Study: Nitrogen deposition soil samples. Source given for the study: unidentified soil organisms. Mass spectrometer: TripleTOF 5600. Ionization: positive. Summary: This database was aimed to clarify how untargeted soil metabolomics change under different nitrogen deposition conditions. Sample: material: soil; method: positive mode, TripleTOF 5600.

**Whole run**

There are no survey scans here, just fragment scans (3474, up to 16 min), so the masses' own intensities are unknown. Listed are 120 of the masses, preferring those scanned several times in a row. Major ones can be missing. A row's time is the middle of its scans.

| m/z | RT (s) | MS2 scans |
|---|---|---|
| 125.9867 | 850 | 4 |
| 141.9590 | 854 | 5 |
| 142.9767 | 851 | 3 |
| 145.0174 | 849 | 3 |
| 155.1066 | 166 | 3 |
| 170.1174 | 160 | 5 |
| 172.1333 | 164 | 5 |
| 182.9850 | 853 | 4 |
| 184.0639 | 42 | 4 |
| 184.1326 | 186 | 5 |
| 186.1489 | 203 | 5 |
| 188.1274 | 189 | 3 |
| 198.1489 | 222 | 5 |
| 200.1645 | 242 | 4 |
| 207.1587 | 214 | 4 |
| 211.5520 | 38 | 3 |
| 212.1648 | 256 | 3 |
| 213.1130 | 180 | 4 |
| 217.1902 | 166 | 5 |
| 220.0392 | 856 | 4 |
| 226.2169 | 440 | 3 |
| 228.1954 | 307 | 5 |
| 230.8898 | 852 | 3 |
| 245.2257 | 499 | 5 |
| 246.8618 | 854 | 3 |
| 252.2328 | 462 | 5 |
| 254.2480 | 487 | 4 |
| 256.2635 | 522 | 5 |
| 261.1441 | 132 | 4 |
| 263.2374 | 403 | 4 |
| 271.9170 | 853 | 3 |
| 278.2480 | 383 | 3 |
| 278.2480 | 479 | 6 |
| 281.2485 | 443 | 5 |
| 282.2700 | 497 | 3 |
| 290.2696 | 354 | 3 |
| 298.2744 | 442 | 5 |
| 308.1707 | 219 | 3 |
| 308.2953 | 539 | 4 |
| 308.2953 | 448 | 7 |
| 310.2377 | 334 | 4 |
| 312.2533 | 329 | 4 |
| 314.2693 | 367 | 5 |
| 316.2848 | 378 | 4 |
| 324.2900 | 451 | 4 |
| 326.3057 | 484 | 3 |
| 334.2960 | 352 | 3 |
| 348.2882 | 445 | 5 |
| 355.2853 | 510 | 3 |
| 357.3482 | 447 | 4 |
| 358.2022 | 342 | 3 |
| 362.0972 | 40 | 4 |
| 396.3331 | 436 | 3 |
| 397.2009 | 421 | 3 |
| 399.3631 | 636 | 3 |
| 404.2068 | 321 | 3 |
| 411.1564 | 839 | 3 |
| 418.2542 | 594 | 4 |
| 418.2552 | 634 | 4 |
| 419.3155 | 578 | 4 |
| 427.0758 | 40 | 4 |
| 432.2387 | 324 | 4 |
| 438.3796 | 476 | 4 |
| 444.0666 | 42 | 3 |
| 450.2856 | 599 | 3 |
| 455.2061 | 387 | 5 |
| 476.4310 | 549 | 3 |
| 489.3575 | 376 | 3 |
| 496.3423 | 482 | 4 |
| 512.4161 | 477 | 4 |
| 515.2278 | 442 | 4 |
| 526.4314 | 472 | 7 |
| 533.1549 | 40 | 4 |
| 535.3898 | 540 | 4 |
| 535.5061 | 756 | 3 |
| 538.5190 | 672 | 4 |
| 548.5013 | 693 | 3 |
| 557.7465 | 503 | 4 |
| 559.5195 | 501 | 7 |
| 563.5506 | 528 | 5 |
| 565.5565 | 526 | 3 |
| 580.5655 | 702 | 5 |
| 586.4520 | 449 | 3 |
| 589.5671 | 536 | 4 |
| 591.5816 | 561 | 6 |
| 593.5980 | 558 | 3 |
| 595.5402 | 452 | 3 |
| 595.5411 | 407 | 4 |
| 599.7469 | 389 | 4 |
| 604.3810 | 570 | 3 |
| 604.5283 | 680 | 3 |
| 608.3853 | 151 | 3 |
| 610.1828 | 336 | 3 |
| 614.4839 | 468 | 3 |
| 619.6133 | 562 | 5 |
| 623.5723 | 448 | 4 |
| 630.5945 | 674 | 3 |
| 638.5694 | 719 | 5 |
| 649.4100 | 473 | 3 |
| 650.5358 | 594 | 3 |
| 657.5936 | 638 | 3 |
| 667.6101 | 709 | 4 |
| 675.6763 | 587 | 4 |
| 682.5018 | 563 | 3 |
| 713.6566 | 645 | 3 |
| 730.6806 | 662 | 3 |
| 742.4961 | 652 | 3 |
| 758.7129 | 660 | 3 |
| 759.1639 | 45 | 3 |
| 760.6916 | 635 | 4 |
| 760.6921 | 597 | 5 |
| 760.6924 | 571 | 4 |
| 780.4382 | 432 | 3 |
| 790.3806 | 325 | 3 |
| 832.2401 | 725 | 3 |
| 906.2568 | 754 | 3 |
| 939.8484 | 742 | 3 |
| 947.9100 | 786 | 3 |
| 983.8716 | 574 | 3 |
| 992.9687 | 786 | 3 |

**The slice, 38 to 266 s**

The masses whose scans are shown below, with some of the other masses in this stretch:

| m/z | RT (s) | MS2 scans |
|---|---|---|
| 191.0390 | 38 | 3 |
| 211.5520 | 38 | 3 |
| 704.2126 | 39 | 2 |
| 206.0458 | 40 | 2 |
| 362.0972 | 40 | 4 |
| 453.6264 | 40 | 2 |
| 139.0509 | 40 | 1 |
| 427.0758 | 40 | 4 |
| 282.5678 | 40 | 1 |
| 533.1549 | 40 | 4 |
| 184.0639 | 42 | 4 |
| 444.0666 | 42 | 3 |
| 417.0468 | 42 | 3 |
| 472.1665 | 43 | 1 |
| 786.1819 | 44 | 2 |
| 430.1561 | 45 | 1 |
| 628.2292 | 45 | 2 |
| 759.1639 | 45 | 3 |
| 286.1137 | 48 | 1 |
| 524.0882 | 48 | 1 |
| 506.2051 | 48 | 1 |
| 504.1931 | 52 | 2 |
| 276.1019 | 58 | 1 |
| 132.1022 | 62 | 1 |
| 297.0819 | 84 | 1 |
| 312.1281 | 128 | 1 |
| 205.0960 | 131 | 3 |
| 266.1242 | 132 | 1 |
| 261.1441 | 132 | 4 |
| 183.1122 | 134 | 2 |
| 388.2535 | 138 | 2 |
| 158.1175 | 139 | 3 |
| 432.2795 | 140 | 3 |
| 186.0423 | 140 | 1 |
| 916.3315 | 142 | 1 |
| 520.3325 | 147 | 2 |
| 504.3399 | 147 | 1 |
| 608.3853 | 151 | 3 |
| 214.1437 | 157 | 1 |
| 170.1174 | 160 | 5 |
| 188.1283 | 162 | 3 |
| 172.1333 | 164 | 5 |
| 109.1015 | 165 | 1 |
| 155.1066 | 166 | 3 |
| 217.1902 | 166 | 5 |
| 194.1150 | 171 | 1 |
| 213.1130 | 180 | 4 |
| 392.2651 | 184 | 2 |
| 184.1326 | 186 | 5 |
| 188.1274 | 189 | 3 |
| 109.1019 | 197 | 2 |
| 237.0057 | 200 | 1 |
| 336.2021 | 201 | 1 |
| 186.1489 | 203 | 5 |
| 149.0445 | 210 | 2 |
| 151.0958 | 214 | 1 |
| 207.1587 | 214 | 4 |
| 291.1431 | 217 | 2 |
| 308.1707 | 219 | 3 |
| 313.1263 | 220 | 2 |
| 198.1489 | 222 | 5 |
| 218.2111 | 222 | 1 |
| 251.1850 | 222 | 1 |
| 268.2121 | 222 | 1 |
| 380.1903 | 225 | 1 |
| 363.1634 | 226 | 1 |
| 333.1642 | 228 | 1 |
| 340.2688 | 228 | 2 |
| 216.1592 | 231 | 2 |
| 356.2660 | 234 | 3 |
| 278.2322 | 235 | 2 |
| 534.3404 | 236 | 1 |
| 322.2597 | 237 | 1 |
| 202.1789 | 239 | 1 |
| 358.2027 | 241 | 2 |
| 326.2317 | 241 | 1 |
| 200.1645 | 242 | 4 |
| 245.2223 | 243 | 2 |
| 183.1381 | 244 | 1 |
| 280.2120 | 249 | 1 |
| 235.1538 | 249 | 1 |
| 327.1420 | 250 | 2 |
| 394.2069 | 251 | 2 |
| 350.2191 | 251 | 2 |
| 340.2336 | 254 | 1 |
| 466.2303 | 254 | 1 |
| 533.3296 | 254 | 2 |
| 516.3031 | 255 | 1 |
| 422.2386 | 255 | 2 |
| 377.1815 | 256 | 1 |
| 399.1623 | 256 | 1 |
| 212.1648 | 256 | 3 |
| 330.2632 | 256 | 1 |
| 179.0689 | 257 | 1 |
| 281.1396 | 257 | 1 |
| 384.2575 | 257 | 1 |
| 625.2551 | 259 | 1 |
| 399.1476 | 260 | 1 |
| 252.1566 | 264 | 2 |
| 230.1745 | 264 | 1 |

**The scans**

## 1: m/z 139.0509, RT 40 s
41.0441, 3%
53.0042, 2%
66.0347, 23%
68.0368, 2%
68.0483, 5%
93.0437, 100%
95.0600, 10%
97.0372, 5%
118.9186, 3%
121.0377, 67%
Putatively Urocanic acid (C6H6N2O2, [M+H]+): O=C(O)C=Cc1cnc[nH]1

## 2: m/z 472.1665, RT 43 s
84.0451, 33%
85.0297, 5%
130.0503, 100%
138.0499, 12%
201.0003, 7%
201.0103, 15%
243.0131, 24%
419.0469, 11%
Tentative composition C17H30NO14+. Estimated probability 0.74.
Structure candidates for C17H29NO14 [M+H]+, most likely first: NC(CCC(=O)OCC1OC(OC2C(CO)OC(O)C(O)C2O)C(O)C(O)C1O)C(=O)O (20%) | NC(CCC(=O)OC1C(OC2C(CO)OC(O)C(O)C2O)OC(CO)C(O)C1O)C(=O)O (6%) | NC(CCC(=O)OCC1(OC2OC(CO)C(O)C(O)C2O)OC(CO)C(O)C1O)C(=O)O (6%) | NC(CCC(=O)OCC1OC(OC2(CO)OC(CO)C(O)C2O)C(O)C(O)C1O)C(=O)O (5%) | beta-Galp-(1->9)-Neup5Ac, CC(=O)NC1C(O)CC(O)(C(=O)O)OC1C(O)C(O)COC1OC(CO)C(O)C(O)C1O (4%) | something else (59%)

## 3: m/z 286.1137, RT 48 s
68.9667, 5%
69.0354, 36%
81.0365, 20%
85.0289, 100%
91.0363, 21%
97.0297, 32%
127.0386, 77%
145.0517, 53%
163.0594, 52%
Ion C9H20NO9+, likely [M+NH4]+ of C9H16O9; structure open. Estimated probability 0.97.

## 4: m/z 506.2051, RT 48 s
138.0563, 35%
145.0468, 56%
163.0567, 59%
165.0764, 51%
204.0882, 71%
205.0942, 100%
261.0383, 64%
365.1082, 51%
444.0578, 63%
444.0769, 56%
No confident formula. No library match.

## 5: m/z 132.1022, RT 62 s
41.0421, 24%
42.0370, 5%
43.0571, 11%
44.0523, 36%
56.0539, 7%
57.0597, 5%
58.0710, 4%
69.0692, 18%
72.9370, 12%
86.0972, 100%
[M+H]+ of C6H13NO2. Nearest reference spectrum Leucine, OC(=O)C(N)CC(C)C; the fit is partial, so an isomer is as likely. The isomer Isoleucine (CCC(C)C(N)C(=O)O) fits about as well.

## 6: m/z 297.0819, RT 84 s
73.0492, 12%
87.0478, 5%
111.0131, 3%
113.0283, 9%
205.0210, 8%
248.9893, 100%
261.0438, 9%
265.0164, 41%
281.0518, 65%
Likely siloxane background ion. Estimated probability 0.95.

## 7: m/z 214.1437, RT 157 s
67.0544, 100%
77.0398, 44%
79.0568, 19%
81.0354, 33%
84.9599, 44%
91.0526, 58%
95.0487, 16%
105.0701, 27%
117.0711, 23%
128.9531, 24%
Composition C11H20NO3+; not identified further. Estimated probability 0.96.

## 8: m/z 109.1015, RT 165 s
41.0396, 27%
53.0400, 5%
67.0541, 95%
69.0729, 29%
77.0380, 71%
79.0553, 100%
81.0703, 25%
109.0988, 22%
Composition C8H13+; not identified further. Estimated probability 0.99.

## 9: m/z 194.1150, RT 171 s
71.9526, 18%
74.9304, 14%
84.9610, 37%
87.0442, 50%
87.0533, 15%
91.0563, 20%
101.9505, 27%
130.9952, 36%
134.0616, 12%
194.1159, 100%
Composition C9H17NNaO2+; not identified further. Another ion of the same compound would help confirm this.

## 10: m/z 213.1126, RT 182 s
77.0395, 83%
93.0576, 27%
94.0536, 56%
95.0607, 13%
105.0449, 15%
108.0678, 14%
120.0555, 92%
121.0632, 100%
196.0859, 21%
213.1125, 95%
[M+H]+, C12H12N4, Nc1ccc(N=Nc2ccccc2)c(N)c1, Chrysoidine G [level 2]

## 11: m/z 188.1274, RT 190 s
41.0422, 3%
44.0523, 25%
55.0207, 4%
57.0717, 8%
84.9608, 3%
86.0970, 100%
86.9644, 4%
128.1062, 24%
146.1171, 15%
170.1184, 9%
Ion C9H18NO3+, likely [M+H]+ of C9H17NO3; structure open. Estimated probability 0.99.
Structure candidates for C9H17NO3 [M+H]+, most likely first: 3-[acetyl(butyl)amino]propanoic acid, CCCCN(CCC(=O)O)C(C)=O (46%) | something else (54%)

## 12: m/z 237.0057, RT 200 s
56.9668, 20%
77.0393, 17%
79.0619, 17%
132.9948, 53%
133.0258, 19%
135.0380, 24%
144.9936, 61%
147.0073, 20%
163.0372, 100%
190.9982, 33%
Small ions: 77.0393 C6H5+. No confident formula. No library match.

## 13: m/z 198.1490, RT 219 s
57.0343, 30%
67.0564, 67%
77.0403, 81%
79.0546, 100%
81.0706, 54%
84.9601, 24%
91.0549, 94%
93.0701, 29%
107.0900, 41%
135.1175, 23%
Composition C11H20NO2+; not identified further. Estimated probability 1.00.

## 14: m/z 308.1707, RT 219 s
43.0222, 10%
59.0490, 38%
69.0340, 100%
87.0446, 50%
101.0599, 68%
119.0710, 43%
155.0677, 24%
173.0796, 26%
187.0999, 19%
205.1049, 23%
Ion C13H26NO7+, likely [M+NH4]+ of C13H22O7; structure open. Estimated probability 1.00.
Structure candidates for C13H22O7 [M+NH4]+, most likely first: COC(=O)CC(C)OC(=O)CC(C)OC(=O)CC(C)O (46%) | something else (54%)

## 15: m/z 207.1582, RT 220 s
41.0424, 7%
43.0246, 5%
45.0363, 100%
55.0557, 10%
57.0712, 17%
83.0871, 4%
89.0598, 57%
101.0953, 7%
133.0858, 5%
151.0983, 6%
Level 2: Triethylene glycol monobutyl ether | C10H22O4 | [M+H]+ | CCCCOCCOCCOCCO

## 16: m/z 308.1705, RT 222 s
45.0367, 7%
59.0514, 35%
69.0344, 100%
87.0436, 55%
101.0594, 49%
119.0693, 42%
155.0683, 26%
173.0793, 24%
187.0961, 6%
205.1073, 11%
Ion C13H26NO7+, likely [M+NH4]+ of C13H22O7; structure open. Estimated probability 1.00. Class: Carboxylic acids and derivatives.
Structure candidates for C13H22O7 [M+NH4]+, most likely first: COC(=O)CC(C)OC(=O)CC(C)OC(=O)CC(C)O (46%) | something else (54%)

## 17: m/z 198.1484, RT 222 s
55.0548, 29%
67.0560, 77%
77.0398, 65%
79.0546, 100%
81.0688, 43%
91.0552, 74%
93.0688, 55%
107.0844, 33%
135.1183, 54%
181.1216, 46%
Composition C11H20NO2+; not identified further. Estimated probability 1.00.

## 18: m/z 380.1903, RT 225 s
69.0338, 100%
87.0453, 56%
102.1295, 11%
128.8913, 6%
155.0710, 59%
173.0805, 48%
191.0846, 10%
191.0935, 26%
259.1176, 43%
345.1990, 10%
Composition C16H30NO9+; not identified further. Estimated probability 1.00. Class: Carboxylic acids and derivatives.

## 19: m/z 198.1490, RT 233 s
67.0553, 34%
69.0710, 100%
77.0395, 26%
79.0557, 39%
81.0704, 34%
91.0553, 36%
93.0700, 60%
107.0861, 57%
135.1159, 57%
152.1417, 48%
Composition C11H20NO2+; not identified further. Estimated probability 1.00.
Structure candidates, most likely first: azacyclododecane-2,12-dione, O=C1CCCCCCCCCC(=O)N1 as [M+H]+ (9%) | 11-amino-11-oxoundecanoic acid, NC(=O)CCCCCCCCCC(=O)O as [M+H-H2O]+ (in silico) (3%) | something else (88%)

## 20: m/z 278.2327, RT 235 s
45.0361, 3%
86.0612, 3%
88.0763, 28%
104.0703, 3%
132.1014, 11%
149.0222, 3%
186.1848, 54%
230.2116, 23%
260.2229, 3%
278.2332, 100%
Ion C14H32NO4+, likely [M+H]+ of C14H31NO4; structure open. Estimated probability 0.90.
Structure candidates for C14H31NO4 [M+H]+, most likely first: CCCCCCCC[N+]([O-])(CCO)CCOCCO (in silico) (18%) | 3-[2,3-dihydroxypropyl(octyl)amino]propane-1,2-diol, CCCCCCCCN(CC(O)CO)CC(O)CO (4%) | something else (78%)

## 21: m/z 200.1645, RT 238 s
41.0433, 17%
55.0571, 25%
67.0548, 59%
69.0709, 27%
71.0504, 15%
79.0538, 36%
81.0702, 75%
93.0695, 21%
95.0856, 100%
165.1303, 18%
Composition C11H22NO2+; not identified further. Estimated probability 0.98.

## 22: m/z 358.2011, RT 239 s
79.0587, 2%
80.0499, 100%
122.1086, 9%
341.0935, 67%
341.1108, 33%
Tentative composition C21H28NO4+. Estimated probability 0.83.

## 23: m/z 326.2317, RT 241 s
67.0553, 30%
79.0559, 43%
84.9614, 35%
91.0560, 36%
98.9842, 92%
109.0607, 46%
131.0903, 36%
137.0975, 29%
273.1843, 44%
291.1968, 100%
Composition C18H32NO4+; not identified further. Much of the strong signal is not assigned to this ion.

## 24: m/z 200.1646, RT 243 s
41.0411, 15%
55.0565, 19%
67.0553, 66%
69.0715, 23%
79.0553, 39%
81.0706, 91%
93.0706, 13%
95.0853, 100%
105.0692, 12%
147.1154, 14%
Composition C11H22NO2+; not identified further. Estimated probability 0.98.

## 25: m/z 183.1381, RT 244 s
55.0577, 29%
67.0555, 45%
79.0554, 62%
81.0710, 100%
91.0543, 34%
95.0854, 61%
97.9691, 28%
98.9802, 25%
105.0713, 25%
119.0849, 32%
Composition C11H19O2+; not identified further. Another ion of the same compound would help confirm this. Estimated probability 0.97.

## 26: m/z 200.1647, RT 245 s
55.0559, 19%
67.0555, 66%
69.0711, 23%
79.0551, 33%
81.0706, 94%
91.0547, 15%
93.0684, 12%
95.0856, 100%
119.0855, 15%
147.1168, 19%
Composition C11H22NO2+; not identified further. Estimated probability 0.98.

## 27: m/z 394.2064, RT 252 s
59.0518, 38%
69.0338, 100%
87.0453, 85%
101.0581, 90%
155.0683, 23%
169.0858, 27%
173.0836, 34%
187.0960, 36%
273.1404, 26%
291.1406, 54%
Composition C17H32NO9+; not identified further. A better scan would help confirm this. Estimated probability 0.93.

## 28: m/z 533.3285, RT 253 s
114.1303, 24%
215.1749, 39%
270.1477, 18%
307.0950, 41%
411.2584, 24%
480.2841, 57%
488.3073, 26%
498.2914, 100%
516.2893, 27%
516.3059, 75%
Neutral losses: H2O + NH3 to 498.2914, CH3NO to 488.3073. No confident formula. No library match.

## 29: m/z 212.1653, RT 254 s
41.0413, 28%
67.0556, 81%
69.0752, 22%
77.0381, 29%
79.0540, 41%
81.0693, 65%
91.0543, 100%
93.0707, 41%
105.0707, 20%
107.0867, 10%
Composition C12H22NO2+; not identified further. Estimated probability 1.00.

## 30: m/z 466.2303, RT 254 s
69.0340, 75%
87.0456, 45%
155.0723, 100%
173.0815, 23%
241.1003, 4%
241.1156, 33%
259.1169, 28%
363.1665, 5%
Composition C20H36NO11+; not identified further. Estimated probability 1.00.

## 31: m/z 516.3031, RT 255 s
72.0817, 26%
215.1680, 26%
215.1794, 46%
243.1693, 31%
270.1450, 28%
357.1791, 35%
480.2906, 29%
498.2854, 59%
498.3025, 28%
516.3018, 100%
Small ions: 72.0817 C4H10N+. No confident formula. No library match.

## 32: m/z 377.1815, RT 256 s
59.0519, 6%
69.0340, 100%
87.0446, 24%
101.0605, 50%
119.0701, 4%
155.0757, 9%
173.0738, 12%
Ion C17H29O9+, likely [M+H]+ of C17H28O9; structure open. Estimated probability 0.96.
Structure candidates for C17H28O9 [M+H]+, most likely first: COC(=O)CC(C)OC(=O)CC(C)OC(=O)CC(C)OC(=O)CC(C)O (in silico) (15%) | COC(C)CC(=O)OC(C)CC(=O)OC(C)CC(=O)OC(C)CC(=O)O (in silico) (3%) | something else (82%)

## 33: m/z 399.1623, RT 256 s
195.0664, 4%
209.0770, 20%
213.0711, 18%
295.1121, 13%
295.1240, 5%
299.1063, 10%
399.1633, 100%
Elutes with scan 32, and together they fit one molecule, C17H28O9, as [M+H]+ there and [M+Na]+ here. That would make the ion C17H28NaO9+.
Structure candidates for C17H28O9 [M+Na]+, most likely first: COC(=O)CC(C)OC(=O)CC(C)OC(=O)CC(C)OC(=O)CC(C)O (in silico) (20%) | something else (80%)

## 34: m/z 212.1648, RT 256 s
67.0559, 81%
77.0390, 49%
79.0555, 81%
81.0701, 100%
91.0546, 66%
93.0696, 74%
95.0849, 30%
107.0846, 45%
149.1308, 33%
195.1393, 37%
Composition C12H22NO2+; not identified further. Estimated probability 1.00.

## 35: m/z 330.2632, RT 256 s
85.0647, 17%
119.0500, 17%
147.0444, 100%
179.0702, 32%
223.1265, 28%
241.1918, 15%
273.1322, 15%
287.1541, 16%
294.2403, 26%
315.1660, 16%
Neutral losses: 2 H2O to 294.2403. Tentative composition C18H36NO4+. A better scan would help confirm this.

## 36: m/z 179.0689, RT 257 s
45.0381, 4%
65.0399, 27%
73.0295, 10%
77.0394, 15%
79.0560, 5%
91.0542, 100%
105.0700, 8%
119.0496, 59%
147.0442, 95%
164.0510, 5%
Composition C10H11O3+; not identified further. Estimated probability 1.00.

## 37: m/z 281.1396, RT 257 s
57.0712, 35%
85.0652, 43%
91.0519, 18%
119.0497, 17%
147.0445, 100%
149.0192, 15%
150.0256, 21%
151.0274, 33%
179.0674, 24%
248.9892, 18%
Ion C15H21O5+, likely [M+H]+ of C15H20O5; structure open.

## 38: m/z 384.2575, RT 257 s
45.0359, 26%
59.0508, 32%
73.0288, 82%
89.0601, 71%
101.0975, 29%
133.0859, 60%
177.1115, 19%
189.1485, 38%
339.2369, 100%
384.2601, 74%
Neutral losses: CH3NO to 339.2369. Small ions: 89.0601 C4H9O2+, 73.0288 C3H5O2+. Formula candidates: C17H38NO8+, score 0.10. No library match.

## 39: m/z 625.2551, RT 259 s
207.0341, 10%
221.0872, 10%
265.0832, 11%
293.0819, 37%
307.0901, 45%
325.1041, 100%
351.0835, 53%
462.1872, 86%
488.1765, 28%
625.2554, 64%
[M+H]+ of C36H36N2O8; probably Grossamide or its isomer, COc1cc(C2Oc3c(OC)cc(C=CC(=O)NCCc4ccc(O)cc4)cc3C2C(=O)NCCc2ccc(O)cc2)ccc1O or a near isomer. Estimated probability 0.87.
Structure candidates for C36H36N2O8 [M+H]+, most likely first: Grossamide or its isomer, COc1cc(C2Oc3c(OC)cc(C=CC(=O)NCCc4ccc(O)cc4)cc3C2C(=O)NCCc2ccc(O)cc2)ccc1O (25%) | COc1cc(O)cc(C2Oc3c(OC)cc(C=CC(=O)NCCc4ccc(O)cc4)cc3C2C(=O)NCCc2ccc(O)cc2)c1 (3%) | something else (72%)

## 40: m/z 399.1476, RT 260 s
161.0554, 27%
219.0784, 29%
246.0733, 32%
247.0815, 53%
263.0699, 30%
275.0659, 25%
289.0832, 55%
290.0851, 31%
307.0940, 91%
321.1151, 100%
Tentative composition C22H23O7+. A better scan would help confirm this.

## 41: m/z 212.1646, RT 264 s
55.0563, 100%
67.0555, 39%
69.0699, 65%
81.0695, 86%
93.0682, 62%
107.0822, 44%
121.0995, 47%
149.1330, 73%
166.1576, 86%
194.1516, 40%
Composition C12H22NO2+; not identified further. A better scan would help confirm this. Much of the strong signal is not assigned to this ion.

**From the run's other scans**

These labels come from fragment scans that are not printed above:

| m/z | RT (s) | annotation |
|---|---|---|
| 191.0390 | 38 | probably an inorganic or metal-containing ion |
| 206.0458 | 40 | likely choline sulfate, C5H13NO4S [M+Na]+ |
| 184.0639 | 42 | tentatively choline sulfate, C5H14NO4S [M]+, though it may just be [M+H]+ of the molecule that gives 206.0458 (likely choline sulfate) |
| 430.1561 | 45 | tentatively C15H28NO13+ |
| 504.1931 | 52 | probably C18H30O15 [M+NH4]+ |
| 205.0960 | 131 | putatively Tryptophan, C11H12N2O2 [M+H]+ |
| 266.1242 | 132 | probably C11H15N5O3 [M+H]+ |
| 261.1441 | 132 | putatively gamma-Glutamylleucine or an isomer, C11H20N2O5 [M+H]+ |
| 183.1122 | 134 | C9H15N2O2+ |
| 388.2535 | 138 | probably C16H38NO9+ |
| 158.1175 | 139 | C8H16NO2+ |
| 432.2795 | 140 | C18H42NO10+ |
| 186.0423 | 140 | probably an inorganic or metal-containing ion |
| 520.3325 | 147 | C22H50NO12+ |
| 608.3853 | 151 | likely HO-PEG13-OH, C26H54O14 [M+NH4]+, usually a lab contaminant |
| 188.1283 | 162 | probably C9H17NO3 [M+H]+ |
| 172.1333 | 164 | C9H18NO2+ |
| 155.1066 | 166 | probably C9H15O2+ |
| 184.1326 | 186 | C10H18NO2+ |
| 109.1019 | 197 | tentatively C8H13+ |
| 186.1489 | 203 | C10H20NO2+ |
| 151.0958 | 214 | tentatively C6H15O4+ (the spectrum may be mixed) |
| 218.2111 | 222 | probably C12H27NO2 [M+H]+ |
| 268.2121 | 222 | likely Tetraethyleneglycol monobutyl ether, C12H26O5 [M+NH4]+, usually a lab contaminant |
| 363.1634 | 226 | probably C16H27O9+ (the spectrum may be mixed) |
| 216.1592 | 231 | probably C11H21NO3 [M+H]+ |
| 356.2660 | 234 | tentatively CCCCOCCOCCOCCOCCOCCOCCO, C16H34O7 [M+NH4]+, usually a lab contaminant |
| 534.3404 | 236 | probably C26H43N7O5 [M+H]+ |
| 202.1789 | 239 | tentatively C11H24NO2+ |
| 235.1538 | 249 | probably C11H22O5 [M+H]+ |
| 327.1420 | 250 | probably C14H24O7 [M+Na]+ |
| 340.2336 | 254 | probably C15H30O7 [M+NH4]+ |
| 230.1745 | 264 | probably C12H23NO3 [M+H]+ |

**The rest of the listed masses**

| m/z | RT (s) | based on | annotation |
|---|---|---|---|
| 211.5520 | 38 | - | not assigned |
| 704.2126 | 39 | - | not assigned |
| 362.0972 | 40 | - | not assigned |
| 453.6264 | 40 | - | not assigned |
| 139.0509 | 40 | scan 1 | putatively Urocanic acid, C6H6N2O2 [M+H]+ |
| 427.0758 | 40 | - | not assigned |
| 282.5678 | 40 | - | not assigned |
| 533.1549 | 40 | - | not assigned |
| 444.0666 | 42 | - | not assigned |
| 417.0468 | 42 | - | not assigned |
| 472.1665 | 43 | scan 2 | tentatively C17H30NO14+ |
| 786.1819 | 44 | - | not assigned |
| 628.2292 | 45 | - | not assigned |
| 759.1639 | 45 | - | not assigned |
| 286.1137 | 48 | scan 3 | probably C9H16O9 [M+NH4]+ |
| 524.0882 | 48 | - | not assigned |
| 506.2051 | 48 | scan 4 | not assigned |
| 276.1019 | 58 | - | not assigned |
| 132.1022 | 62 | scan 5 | tentatively Leucine or an isomer, C6H13NO2 [M+H]+ |
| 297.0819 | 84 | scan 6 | probably a siloxane background ion |
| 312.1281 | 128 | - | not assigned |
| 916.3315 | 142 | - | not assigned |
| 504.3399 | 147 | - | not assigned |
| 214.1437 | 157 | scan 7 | C11H20NO3+ |
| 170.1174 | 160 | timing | probably [M+H-H2O]+ of the molecule that gives 188.1283 (C9H17NO3) |
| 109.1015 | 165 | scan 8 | C8H13+ |
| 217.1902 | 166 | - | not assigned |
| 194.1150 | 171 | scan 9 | probably C9H17NNaO2+ |
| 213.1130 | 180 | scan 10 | putatively Chrysoidine G, C12H12N4 [M+H]+ |
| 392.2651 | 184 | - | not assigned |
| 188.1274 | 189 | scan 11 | probably C9H17NO3 [M+H]+ |
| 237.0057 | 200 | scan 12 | not assigned |
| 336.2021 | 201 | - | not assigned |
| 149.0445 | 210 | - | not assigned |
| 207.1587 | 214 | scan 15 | putatively Triethylene glycol monobutyl ether, C10H22O4 [M+H]+, usually a lab contaminant |
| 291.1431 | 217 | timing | probably [M+H]+ of the molecule that gives 308.1707 (C13H22O7) |
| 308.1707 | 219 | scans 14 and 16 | probably C13H22O7 [M+NH4]+ |
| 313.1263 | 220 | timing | probably [M+Na]+ of the molecule that gives 308.1707 (C13H22O7) |
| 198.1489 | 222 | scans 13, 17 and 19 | C11H20NO2+ |
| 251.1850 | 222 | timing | probably [M+H]+ of the molecule that gives 268.2121 (likely Tetraethyleneglycol monobutyl ether), usually a lab contaminant |
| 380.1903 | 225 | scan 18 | C16H30NO9+ |
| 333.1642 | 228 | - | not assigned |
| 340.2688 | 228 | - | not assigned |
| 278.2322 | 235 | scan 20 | probably C14H31NO4 [M+H]+ |
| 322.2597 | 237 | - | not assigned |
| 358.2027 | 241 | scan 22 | tentatively C21H28NO4+ |
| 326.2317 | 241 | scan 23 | probably C18H32NO4+ (the spectrum may be mixed) |
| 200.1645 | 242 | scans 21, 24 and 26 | C11H22NO2+ |
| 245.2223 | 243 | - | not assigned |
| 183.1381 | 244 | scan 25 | probably C11H19O2+ |
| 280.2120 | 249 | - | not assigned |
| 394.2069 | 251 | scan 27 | probably C17H32NO9+ |
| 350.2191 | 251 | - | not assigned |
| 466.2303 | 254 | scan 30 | C20H36NO11+ |
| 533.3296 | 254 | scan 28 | not assigned |
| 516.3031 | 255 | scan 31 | not assigned |
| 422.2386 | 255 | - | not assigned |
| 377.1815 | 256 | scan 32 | probably C17H28O9 [M+H]+ |
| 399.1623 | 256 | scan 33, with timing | probably [M+Na]+ of the molecule that gives 377.1815 (C17H28O9) |
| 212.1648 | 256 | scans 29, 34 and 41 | C12H22NO2+ |
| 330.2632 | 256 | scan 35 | tentatively C18H36NO4+ |
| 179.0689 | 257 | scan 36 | C10H11O3+ |
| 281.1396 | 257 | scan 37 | probably C15H20O5 [M+H]+ |
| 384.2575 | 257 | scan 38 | not assigned |
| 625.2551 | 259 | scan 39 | likely Grossamide or its isomer, C36H36N2O8 [M+H]+ |
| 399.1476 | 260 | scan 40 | tentatively C22H23O7+ |
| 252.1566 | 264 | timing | probably [M+Na]+ of the molecule that gives 230.1745 (C12H23NO3) |

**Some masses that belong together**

- At 162 s, 2 masses probably come from one molecule, C9H17NO3: 188.1283 [M+H]+ and 170.1174 [M+H-H2O]+.
- At 219 s, 3 masses probably come from one molecule, C13H22O7: 308.1707 [M+NH4]+, 291.1431 [M+H]+ and 313.1263 [M+Na]+.
- At 222 s, 2 masses probably come from one molecule, likely Tetraethyleneglycol monobutyl ether (C12H26O5), usually a lab contaminant: 268.2121 [M+NH4]+ and 251.1850 [M+H]+.
- At 256 s, 2 masses probably come from one molecule, C17H28O9: 377.1815 [M+H]+ and 399.1623 [M+Na]+.
- At 264 s, 2 masses probably come from one molecule, C12H23NO3: 230.1745 [M+H]+ and 252.1566 [M+Na]+.